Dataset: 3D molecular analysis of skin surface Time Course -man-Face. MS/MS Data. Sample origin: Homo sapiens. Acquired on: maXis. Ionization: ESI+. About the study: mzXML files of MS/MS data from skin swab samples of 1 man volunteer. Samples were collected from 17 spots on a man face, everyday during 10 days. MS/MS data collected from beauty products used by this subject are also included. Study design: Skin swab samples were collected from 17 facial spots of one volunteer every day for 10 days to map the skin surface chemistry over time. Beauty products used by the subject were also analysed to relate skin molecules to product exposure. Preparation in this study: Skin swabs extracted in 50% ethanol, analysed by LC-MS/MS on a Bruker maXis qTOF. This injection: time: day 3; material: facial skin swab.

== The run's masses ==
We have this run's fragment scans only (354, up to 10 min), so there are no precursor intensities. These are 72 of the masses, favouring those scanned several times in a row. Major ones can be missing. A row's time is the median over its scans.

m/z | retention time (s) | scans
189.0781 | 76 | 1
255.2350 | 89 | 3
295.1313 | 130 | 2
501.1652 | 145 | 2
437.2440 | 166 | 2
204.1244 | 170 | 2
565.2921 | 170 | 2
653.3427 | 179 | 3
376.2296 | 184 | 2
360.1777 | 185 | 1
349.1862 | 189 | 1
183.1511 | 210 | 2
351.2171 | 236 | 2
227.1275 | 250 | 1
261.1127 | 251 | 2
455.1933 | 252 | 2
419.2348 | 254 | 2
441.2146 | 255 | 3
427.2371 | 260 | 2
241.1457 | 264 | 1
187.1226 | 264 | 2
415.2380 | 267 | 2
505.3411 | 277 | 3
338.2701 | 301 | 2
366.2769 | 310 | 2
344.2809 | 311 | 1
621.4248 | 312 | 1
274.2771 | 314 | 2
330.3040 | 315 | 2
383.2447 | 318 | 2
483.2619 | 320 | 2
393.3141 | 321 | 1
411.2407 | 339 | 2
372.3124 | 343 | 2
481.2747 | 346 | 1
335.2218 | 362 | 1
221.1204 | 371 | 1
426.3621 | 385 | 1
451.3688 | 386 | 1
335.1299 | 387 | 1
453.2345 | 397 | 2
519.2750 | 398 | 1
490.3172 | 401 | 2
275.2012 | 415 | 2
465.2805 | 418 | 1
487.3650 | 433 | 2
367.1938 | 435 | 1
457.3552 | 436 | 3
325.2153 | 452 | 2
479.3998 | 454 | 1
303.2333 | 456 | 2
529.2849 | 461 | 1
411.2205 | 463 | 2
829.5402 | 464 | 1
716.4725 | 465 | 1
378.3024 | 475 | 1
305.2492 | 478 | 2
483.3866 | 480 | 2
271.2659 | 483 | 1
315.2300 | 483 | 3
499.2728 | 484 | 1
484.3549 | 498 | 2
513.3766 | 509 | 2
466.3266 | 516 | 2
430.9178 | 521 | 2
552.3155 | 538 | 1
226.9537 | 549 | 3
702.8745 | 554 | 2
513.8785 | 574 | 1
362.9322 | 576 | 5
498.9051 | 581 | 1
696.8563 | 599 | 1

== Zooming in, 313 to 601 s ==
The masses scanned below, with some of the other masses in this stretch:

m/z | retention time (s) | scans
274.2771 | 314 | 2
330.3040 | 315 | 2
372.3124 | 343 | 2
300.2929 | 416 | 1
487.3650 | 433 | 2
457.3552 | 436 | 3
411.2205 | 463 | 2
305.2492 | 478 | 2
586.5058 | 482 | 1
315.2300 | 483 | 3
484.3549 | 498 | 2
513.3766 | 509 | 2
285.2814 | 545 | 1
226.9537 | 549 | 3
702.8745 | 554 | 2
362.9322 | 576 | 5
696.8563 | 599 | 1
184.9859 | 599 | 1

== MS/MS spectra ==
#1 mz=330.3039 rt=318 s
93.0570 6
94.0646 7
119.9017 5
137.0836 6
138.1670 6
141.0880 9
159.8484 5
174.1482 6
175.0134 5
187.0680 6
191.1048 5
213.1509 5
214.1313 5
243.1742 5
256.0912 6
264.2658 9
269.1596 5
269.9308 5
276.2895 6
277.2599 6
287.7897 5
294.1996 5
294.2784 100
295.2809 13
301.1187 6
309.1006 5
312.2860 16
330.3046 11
Tentative composition C19H40NO3+. A better scan would help confirm this.
Peak assignments: m/z 94.0646 C6H8N+; m/z 174.1482 C9H20NO2+ loss of C10H20O; m/z 294.2784 C19H36NO+ loss of 2 H2O

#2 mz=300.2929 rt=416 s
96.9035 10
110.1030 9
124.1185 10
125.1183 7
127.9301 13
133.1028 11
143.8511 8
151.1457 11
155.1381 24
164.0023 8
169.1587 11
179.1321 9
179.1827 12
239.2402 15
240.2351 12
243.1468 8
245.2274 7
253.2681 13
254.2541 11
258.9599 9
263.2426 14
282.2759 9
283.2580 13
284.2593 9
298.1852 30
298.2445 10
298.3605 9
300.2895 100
Tentative composition C18H38NO2+. A better scan would help confirm this. Some main peaks are unassigned, so the spectrum may be mixed.

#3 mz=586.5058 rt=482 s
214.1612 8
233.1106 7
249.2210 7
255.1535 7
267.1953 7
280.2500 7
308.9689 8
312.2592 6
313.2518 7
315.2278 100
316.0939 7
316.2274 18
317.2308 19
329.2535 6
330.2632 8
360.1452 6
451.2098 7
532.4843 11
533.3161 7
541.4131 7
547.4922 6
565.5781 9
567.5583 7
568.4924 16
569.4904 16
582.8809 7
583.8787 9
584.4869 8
Tentative composition C34H68NO6+. Some main peaks are unassigned, so the spectrum may be mixed.

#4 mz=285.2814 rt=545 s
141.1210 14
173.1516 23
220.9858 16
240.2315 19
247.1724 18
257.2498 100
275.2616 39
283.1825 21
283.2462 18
Tentative composition C18H37O2+. A better scan would help confirm this. Some main peaks are unassigned, so the spectrum may be mixed.

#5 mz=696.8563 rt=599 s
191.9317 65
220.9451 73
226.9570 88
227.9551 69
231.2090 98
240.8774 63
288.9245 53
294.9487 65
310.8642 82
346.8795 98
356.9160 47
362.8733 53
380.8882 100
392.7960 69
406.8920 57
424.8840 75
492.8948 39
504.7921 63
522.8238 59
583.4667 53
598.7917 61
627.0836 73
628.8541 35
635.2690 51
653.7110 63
Reads as inorganic or metal-containing ion.

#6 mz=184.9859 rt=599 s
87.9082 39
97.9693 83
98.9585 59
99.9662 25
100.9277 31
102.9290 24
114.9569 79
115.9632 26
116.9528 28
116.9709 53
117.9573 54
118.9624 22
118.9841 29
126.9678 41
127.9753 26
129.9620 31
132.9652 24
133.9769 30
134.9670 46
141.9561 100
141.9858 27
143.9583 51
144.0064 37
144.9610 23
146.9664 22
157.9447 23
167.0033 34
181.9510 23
Reads as inorganic or metal-containing ion.

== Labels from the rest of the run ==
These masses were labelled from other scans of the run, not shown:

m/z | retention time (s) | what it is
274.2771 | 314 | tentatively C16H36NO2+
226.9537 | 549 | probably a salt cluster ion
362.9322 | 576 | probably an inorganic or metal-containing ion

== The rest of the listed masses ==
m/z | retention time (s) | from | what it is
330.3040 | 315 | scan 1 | tentatively C19H40NO3+
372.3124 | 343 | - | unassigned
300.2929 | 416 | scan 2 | tentatively C18H38NO2+ (the spectrum may be mixed)
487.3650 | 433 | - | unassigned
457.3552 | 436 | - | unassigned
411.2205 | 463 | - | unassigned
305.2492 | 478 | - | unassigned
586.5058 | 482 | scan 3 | tentatively C34H68NO6+ (the spectrum may be mixed)
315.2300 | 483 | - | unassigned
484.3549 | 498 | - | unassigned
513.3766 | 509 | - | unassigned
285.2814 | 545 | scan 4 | tentatively C18H37O2+ (the spectrum may be mixed)
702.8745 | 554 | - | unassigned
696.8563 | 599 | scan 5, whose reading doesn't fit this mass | unassigned
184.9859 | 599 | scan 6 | probably an inorganic or metal-containing ion